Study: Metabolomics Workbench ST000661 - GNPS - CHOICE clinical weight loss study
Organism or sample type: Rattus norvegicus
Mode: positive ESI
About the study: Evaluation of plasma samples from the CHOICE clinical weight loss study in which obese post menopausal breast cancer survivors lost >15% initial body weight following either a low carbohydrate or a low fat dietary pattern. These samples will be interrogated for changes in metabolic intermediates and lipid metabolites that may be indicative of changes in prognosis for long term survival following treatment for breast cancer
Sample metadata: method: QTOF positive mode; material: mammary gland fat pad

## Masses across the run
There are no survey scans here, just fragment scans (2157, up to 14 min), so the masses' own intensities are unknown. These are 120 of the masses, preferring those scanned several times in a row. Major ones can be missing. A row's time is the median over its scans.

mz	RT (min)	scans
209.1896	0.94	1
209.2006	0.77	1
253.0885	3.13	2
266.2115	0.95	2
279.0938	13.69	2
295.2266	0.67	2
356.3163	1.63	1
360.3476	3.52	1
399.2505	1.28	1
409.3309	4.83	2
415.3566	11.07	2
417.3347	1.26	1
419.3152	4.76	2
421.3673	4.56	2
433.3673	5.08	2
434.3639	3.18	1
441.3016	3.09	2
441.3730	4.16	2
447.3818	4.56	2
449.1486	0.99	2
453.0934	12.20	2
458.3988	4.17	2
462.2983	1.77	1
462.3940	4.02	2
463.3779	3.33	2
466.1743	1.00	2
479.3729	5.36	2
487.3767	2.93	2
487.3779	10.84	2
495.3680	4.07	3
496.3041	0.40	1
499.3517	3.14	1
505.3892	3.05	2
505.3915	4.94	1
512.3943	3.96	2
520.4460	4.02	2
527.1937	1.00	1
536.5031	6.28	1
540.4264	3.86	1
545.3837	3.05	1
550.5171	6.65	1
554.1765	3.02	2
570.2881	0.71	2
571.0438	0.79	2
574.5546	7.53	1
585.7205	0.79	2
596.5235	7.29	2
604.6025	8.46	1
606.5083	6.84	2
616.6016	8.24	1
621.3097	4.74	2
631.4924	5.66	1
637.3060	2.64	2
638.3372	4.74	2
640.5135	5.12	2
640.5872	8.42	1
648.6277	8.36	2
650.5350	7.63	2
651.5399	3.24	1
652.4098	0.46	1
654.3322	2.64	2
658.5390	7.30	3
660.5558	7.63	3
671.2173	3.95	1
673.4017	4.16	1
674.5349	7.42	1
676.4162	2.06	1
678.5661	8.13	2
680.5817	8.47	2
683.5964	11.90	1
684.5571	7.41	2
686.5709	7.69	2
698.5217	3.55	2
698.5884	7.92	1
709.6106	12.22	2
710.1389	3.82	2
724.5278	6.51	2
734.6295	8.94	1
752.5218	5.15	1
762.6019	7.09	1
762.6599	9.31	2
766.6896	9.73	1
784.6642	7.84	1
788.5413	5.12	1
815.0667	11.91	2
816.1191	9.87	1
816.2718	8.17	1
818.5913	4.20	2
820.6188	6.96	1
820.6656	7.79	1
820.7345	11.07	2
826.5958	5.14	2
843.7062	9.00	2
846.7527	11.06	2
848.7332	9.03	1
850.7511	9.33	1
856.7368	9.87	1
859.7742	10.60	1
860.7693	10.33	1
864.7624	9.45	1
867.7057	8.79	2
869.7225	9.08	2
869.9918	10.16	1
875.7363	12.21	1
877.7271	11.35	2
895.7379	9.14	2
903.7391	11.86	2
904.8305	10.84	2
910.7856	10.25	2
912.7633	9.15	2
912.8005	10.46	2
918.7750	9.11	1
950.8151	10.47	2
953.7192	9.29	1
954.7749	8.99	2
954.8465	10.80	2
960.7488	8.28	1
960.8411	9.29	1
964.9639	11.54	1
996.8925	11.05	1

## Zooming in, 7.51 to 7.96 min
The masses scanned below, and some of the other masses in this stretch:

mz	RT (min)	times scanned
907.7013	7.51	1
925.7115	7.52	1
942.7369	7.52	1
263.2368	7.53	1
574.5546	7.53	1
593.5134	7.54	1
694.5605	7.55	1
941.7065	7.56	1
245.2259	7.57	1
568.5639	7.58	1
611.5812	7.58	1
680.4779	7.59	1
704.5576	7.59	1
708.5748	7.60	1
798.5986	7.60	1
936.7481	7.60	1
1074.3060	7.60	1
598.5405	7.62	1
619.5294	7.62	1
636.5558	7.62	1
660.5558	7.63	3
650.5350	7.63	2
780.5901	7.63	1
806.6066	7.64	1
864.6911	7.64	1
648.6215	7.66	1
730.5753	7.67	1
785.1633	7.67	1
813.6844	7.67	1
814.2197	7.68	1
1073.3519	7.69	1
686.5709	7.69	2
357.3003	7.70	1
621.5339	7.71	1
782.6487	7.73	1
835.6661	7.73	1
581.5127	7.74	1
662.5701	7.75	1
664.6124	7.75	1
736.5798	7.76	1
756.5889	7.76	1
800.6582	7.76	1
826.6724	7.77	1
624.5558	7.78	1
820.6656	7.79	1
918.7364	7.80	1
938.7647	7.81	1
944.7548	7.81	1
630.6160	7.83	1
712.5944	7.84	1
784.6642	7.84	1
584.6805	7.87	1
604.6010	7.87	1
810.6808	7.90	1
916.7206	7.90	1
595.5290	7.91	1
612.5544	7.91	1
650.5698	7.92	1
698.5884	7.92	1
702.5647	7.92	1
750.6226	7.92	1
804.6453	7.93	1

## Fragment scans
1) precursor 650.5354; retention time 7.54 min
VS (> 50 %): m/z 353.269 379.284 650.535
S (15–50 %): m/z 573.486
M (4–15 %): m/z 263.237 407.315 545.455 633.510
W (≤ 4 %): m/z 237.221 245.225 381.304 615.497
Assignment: C39H72NO6+; most likely C39H68O6 as [M+NH4]+. No structure assigned. Confidence 0.93. Class: Glycerolipids.
Peak assignments:
650.535: C39H72NO6+ precursor
633.510: C39H69O6+ loss of NH3
573.486: C37H65O4+ loss of C2H7NO2
545.455: C35H61O4+ loss of C4H11NO2
407.315: C25H43O4+
379.284: C23H39O4+
353.269: C21H37O4+
263.237: C18H31O+

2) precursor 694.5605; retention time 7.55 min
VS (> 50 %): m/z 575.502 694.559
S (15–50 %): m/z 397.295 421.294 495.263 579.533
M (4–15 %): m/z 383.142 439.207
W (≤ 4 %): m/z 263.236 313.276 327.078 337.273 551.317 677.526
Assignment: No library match. Candidate ion formulas, none certain: C41H76NO7+, score 0.55. The first would be C41H75NO7 as [M+H]+. Assuming C41H76NO7+: fragment formulas: 579.533 C37H71O4+, 575.502 C37H67O4+, 421.294 C25H41O5+, 397.295 C23H41O5+.

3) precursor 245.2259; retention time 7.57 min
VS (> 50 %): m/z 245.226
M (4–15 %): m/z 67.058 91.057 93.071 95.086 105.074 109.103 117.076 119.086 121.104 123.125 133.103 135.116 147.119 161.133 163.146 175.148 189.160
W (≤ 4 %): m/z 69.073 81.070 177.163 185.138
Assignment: The ion is C18H29+. Another ion of the same compound would help confirm this.

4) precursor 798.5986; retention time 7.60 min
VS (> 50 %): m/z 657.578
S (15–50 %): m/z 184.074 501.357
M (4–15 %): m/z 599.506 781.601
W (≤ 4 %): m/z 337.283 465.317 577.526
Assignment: Ion formula probably C45H85NO8P+. Confidence 0.80. Class: Glycerophospholipids.
Peak assignments:
599.506: C39H67O4+
501.357: C24H54O8P+
184.074: C5H15NO4P+

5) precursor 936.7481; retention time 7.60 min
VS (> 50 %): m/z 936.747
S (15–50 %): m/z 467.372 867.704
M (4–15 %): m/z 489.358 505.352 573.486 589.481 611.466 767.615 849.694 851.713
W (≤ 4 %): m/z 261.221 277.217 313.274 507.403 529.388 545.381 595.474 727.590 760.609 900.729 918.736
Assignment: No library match. No confident formula. Precursor loses H2O to 918.736, 2 H2O to 900.729.

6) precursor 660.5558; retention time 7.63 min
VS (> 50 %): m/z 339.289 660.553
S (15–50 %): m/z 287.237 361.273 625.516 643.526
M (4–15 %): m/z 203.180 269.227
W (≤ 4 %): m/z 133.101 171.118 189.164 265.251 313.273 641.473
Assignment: Level 3: DG 18:1_20:4 | C41H70O5 | [M+NH4]+.
Peak assignments:
660.553: C41H74NO5+ precursor
643.526: C41H71O5+ loss of NH3
625.516: C41H69O4+ loss of H2O + NH3
361.273: C23H37O3+
339.289: C21H39O3+
287.237: C20H31O+
269.227: C20H29+
203.180: C15H23+

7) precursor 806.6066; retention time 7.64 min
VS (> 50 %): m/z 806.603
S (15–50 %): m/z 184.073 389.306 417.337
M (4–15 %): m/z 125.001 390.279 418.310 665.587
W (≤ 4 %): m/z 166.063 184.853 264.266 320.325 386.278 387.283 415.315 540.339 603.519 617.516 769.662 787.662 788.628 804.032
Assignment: Ion formula probably C47H85NO7P+. This scan alone may not settle the call. Confidence 0.53.
Peak assignments:
806.603: C47H85NO7P+ precursor
665.587: C45H77O3+ loss of C2H8NO4P
417.337: C27H45O3+
389.306: C25H41O3+
184.073: C5H15NO4P+
166.063: C5H13NO3P+

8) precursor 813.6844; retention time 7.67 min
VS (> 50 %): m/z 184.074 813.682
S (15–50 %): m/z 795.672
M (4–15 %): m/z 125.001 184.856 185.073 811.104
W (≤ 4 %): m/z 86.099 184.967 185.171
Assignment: sphingomyelin; SM 42:2;O2; C47H93N2O6P; [M+H]+.
Peak assignments:
813.682: C47H94N2O6P+ precursor
795.672: C47H92N2O5P+ loss of H2O
184.074: C5H15NO4P+
125.001: C2H6O4P+

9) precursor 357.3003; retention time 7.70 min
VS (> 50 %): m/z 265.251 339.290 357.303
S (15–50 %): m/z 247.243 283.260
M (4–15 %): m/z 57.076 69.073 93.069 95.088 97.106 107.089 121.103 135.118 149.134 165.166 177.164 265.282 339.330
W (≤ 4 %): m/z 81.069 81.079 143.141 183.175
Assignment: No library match. No confident formula. Precursor loses H2O to 339.290. Low-mass fragments fit 149.134 C11H17+.

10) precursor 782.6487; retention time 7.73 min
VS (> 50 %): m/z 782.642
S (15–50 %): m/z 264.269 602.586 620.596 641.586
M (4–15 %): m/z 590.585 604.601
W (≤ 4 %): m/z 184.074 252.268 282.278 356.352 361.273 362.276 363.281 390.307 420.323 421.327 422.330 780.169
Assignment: hexosylceramide; HexCer 18:1;O2/22:1; C46H87NO8; [M+H]+. Double-bond positions are not determined.
Peak assignments:
641.586: C43H77O3+
620.596: C40H78NO3+ loss of C6H10O5
604.601: C40H78NO2+ loss of C6H10O6
602.586: C40H76NO2+ loss of C6H12O6
590.585: C39H76NO2+ loss of C7H12O6
356.352: C22H46NO2+
282.278: C18H36NO+
264.269: C18H34N+
252.268: C17H34N+

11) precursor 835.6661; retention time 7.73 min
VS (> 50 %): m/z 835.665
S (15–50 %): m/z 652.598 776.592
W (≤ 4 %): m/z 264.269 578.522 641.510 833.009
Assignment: Comes out with scan 8, and together they fit one molecule, C47H93N2O6P, as [M+H]+ there and [M+Na]+ here. [M+Na]+ of SM 42:2;O2, C47H93N2O6P. Confidence 0.95.
Peak assignments:
835.665: C47H93N2NaO6P+ precursor
776.592: C44H84NNaO6P+ loss of C3H9N

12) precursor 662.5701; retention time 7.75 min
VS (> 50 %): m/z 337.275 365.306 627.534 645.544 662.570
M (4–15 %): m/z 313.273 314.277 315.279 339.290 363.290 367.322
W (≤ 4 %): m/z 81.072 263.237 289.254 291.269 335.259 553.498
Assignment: Fragments are those of a diacylglycerol. Mass fits DG 18:2_20:2, C41H72O5, as [M+NH4]+.
Peak assignments:
662.570: C41H76NO5+ precursor
645.544: C41H73O5+ loss of NH3
627.534: C41H71O4+ loss of H2O + NH3
367.322: C23H43O3+
365.306: C23H41O3+
363.290: C23H39O3+
339.290: C21H39O3+
337.275: C21H37O3+
313.273: C19H37O3+

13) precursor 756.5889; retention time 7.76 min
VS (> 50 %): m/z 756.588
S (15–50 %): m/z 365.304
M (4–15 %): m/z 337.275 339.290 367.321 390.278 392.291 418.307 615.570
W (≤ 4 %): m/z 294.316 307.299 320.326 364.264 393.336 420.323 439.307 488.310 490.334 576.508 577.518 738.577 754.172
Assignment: [M+H]+ of PE O-38:3, C43H82NO7P. Confidence 0.97.
Peak assignments:
756.588: C43H83NO7P+ precursor
738.577: C43H81NO6P+ loss of H2O
615.570: C41H75O3+ loss of C2H8NO4P
420.323: C22H47NO4P+
418.307: C22H45NO4P+
393.336: C25H45O3+
392.291: C20H43NO4P+
367.321: C23H43O3+
365.304: C23H41O3+
339.290: C21H39O3+
337.275: C21H37O3+
294.316: C20H40N+

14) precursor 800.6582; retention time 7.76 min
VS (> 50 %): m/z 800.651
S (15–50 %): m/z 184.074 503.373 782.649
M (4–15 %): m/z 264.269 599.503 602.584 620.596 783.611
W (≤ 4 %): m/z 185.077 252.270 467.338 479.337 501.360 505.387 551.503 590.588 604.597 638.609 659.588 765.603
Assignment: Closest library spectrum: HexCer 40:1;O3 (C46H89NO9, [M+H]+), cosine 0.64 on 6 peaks; too weak to name it. No confident formula. Precursor loses H2O to 782.649, C6H12O6 to 620.596.

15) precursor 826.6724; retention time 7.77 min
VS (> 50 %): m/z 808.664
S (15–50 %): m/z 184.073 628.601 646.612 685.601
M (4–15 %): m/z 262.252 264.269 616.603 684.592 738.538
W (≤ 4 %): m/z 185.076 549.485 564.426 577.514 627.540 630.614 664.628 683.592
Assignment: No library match. No confident formula. Precursor loses H2O to 808.664, C6H12O6 to 646.612.

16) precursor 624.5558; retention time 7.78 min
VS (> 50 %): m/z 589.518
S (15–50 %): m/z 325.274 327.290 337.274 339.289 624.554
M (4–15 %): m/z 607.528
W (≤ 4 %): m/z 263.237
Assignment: [M+NH4]+ of DG 35:2, C38H70O5 (rule-based lipid annotation).
Peak assignments:
624.554: C38H74NO5+ precursor
607.528: C38H71O5+ loss of NH3
589.518: C38H69O4+ loss of H2O + NH3
339.289: C21H39O3+
337.274: C21H37O3+
327.290: C20H39O3+
325.274: C20H37O3+

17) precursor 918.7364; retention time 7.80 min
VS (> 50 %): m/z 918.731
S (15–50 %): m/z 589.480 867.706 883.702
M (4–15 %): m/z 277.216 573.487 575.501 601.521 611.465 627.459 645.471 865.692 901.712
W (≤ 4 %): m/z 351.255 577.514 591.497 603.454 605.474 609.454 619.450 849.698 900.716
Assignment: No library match. No confident formula. Precursor loses NH3 to 901.712, H2O + NH3 to 883.702.

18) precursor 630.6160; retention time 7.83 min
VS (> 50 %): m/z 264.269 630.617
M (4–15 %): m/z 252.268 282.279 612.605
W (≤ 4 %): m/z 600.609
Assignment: The ion is C42H80NO2+. Confidence 1.00. Class: Sphingolipids.
Peak assignments:
612.605: C42H78NO+ loss of H2O
600.609: C41H78NO+ loss of CH2O
282.279: C18H36NO+
264.269: C18H34N+
252.268: C17H34N+

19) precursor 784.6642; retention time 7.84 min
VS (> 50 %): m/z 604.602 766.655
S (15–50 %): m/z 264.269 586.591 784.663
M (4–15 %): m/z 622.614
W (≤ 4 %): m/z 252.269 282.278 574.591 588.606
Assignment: C46H90NO8+; most likely C46H89NO8 as [M+H]+. No structure assigned. Confidence 1.00. Class: Sphingolipids.
Peak assignments:
784.663: C46H90NO8+ precursor
766.655: C46H88NO7+ loss of H2O
622.614: C40H80NO3+ loss of C6H10O5
604.602: C40H78NO2+ loss of C6H12O6
586.591: C40H76NO+ loss of C6H14O7
264.269: C18H34N+

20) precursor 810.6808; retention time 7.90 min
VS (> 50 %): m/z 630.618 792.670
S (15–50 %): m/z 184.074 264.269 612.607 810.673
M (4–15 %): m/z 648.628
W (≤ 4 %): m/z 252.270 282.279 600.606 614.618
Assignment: HexCer 18:1;O2/24:1, C48H91NO8, [M+H]+; hexosylceramide by its class-specific fragments.
Peak assignments:
792.670: C48H90NO7+ loss of H2O
648.628: C42H82NO3+ loss of C6H10O5
630.618: C42H80NO2+ loss of C6H12O6
612.607: C42H78NO+ loss of C6H14O7
264.269: C18H34N+

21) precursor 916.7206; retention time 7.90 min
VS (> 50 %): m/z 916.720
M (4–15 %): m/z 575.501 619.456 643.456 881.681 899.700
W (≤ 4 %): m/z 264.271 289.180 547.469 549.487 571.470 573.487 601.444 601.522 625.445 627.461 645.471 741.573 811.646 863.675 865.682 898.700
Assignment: Ion formula probably C55H98NO9+.
Peak assignments:
916.720: C55H98NO9+ precursor
899.700: C55H95O9+ loss of NH3
865.682: C54H91NO7+•
863.675: C55H91O7+ loss of 2 H2O + NH3
811.646: C51H87O7+ loss of C4H11NO2
741.573: C42H79NO9+•
645.471: C39H65O7+
643.456: C39H63O7+
627.461: C39H63O6+
619.456: C37H63O7+
601.522: C39H69O4+
601.444: C37H61O6+
575.501: C37H67O4+
573.487: C37H65O4+
571.470: C37H63O4+
549.487: C35H65O4+
547.469: C35H63O4+
289.180: C18H25O3+

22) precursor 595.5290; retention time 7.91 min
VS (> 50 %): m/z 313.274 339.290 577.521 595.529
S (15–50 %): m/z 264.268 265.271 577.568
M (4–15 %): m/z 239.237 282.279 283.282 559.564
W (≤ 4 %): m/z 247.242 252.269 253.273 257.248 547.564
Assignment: C37H71O5+; most likely C37H70O5 as [M+H]+. No structure assigned. Confidence 0.96. Class: Glycerolipids.
Peak assignments:
595.529: C37H71O5+ precursor
577.521: C37H69O4+ loss of H2O
339.290: C21H39O3+
313.274: C19H37O3+
239.237: C16H31O+

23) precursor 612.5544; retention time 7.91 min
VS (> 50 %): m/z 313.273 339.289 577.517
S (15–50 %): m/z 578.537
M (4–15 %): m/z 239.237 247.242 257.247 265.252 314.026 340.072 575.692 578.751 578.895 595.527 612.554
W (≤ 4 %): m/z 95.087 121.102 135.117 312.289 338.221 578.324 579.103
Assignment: Appears at about the same time as scan 22, and together they fit one molecule, C37H70O5, as [M+H]+ there and [M+NH4]+ here. Level 3: DG 16:0_18:1 | C37H70O5 | [M+NH4]+.
Peak assignments:
612.554: C37H74NO5+ precursor
595.527: C37H71O5+ loss of NH3
577.517: C37H69O4+ loss of H2O + NH3
339.289: C21H39O3+
313.273: C19H37O3+
265.252: C18H33O+
257.247: C16H33O2+
247.242: C18H31+
239.237: C16H31O+

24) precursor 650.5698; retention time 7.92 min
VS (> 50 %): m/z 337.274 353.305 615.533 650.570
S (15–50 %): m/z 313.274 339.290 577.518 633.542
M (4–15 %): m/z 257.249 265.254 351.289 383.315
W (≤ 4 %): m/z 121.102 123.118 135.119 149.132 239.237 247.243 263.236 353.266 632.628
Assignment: Level 3: DG 37:3 | C40H72O5 | [M+NH4]+.
Peak assignments:
650.570: C40H76NO5+ precursor
615.533: C40H71O4+ loss of H2O + NH3
577.518: C37H69O4+ loss of C3H7NO
383.315: C23H43O4+
353.305: C22H41O3+
351.289: C22H39O3+
339.290: C21H39O3+
337.274: C21H37O3+
313.274: C19H37O3+
265.254: C18H33O+
257.249: C16H33O2+

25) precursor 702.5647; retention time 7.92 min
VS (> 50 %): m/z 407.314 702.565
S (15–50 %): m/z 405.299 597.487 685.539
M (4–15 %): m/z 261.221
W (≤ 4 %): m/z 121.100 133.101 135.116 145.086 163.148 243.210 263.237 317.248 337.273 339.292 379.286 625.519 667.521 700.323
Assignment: C43H76NO6+; most likely C43H72O6 as [M+NH4]+. No structure assigned. Confidence 0.97. Class: Glycerolipids.
Peak assignments:
702.565: C43H76NO6+ precursor
685.539: C43H73O6+ loss of NH3
597.487: C39H65O4+ loss of C4H11NO2
407.314: C25H43O4+
405.299: C25H41O4+
379.286: C23H39O4+
337.273: C21H37O3+
261.221: C18H29O+
243.210: C18H27+

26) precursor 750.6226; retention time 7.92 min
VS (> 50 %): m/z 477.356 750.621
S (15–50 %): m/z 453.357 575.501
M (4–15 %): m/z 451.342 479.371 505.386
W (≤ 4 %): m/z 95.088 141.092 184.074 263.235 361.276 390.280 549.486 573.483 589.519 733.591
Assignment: Ion formula probably C45H84NO7+.
Peak assignments:
750.621: C45H84NO7+ precursor
575.501: C37H67O4+ loss of C8H17NO3
549.486: C35H65O4+
479.371: C29H51O5+
477.356: C29H49O5+
453.357: C27H49O5+
451.342: C27H47O5+

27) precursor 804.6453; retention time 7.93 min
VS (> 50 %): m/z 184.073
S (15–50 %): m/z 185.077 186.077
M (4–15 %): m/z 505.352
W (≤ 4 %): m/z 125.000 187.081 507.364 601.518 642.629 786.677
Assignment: Fragments are those of a phosphatidylcholine. Mass fits PC 37:0, C45H90NO8P, as [M+H]+.
Peak assignments:
184.073: C5H15NO4P+

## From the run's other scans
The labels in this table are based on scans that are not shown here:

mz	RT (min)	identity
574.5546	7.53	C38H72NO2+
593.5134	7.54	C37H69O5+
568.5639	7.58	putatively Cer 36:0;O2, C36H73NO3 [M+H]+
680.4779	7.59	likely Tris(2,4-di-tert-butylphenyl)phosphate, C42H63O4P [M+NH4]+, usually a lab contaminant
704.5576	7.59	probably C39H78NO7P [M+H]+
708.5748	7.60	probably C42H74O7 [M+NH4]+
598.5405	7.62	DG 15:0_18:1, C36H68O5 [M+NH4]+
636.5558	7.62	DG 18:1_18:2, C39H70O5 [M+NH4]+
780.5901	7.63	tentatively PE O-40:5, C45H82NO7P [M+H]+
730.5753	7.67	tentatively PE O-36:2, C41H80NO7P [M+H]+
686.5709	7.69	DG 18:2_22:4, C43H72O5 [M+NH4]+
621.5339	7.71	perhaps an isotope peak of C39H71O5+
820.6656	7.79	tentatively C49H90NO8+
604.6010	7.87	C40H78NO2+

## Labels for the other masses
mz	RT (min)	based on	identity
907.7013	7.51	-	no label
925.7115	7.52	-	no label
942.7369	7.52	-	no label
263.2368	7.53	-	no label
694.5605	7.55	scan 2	no label
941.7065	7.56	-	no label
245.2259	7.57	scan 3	probably C18H29+
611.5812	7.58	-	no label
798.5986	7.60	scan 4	tentatively C45H85NO8P+
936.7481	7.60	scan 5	no label
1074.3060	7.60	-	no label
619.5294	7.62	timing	probably [M+H]+ of the molecule that gives 636.5558 (DG 18:1_18:2)
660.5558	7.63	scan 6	DG 18:1_20:4, C41H70O5 [M+NH4]+
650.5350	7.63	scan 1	probably C39H68O6 [M+NH4]+
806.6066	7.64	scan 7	tentatively C47H85NO7P+
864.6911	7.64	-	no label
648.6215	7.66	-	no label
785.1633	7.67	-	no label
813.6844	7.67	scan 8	SM 42:2;O2, C47H93N2O6P [M+H]+
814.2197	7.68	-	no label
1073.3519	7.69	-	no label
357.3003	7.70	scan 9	no label
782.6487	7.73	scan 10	HexCer 18:1;O2/22:1, C46H87NO8 [M+H]+
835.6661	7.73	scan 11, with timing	probably [M+Na]+ of the molecule that gives 813.6844 (SM 42:2;O2)
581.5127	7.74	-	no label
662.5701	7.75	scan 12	DG 18:2_20:2, C41H72O5 [M+NH4]+
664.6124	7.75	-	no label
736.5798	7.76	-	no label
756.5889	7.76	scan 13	PE O-38:3, C43H82NO7P [M+H]+
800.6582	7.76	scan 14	no label
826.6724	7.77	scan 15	no label
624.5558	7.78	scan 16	DG 35:2, C38H70O5 [M+NH4]+
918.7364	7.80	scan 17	no label
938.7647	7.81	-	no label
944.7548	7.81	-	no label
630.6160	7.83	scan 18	C42H80NO2+
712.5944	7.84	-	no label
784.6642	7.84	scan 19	probably C46H89NO8 [M+H]+
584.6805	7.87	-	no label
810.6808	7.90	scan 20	HexCer 18:1;O2/24:1, C48H91NO8 [M+H]+
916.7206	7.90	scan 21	tentatively C55H98NO9+
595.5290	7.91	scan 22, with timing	probably [M+H]+ of the molecule that gives 612.5544 (DG 16:0_18:1)
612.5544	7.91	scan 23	DG 16:0_18:1, C37H70O5 [M+NH4]+
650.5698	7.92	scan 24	DG 37:3, C40H72O5 [M+NH4]+
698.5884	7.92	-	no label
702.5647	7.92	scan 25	probably C43H72O6 [M+NH4]+
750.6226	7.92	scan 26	tentatively C45H84NO7+
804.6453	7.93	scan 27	PC 37:0, C45H90NO8P [M+H]+

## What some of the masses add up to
- At 7.62 min, 2 masses probably come from one molecule, DG 18:1_18:2 (C39H70O5): 636.5558 [M+NH4]+ and 619.5294 [M+H]+.
- At 7.67 min, 2 masses probably come from one molecule, SM 42:2;O2 (C47H93N2O6P): 813.6844 [M+H]+ and 835.6661 [M+Na]+.
- At 7.91 min, 2 masses probably come from one molecule, DG 16:0_18:1 (C37H70O5): 612.5544 [M+NH4]+ and 595.5290 [M+H]+.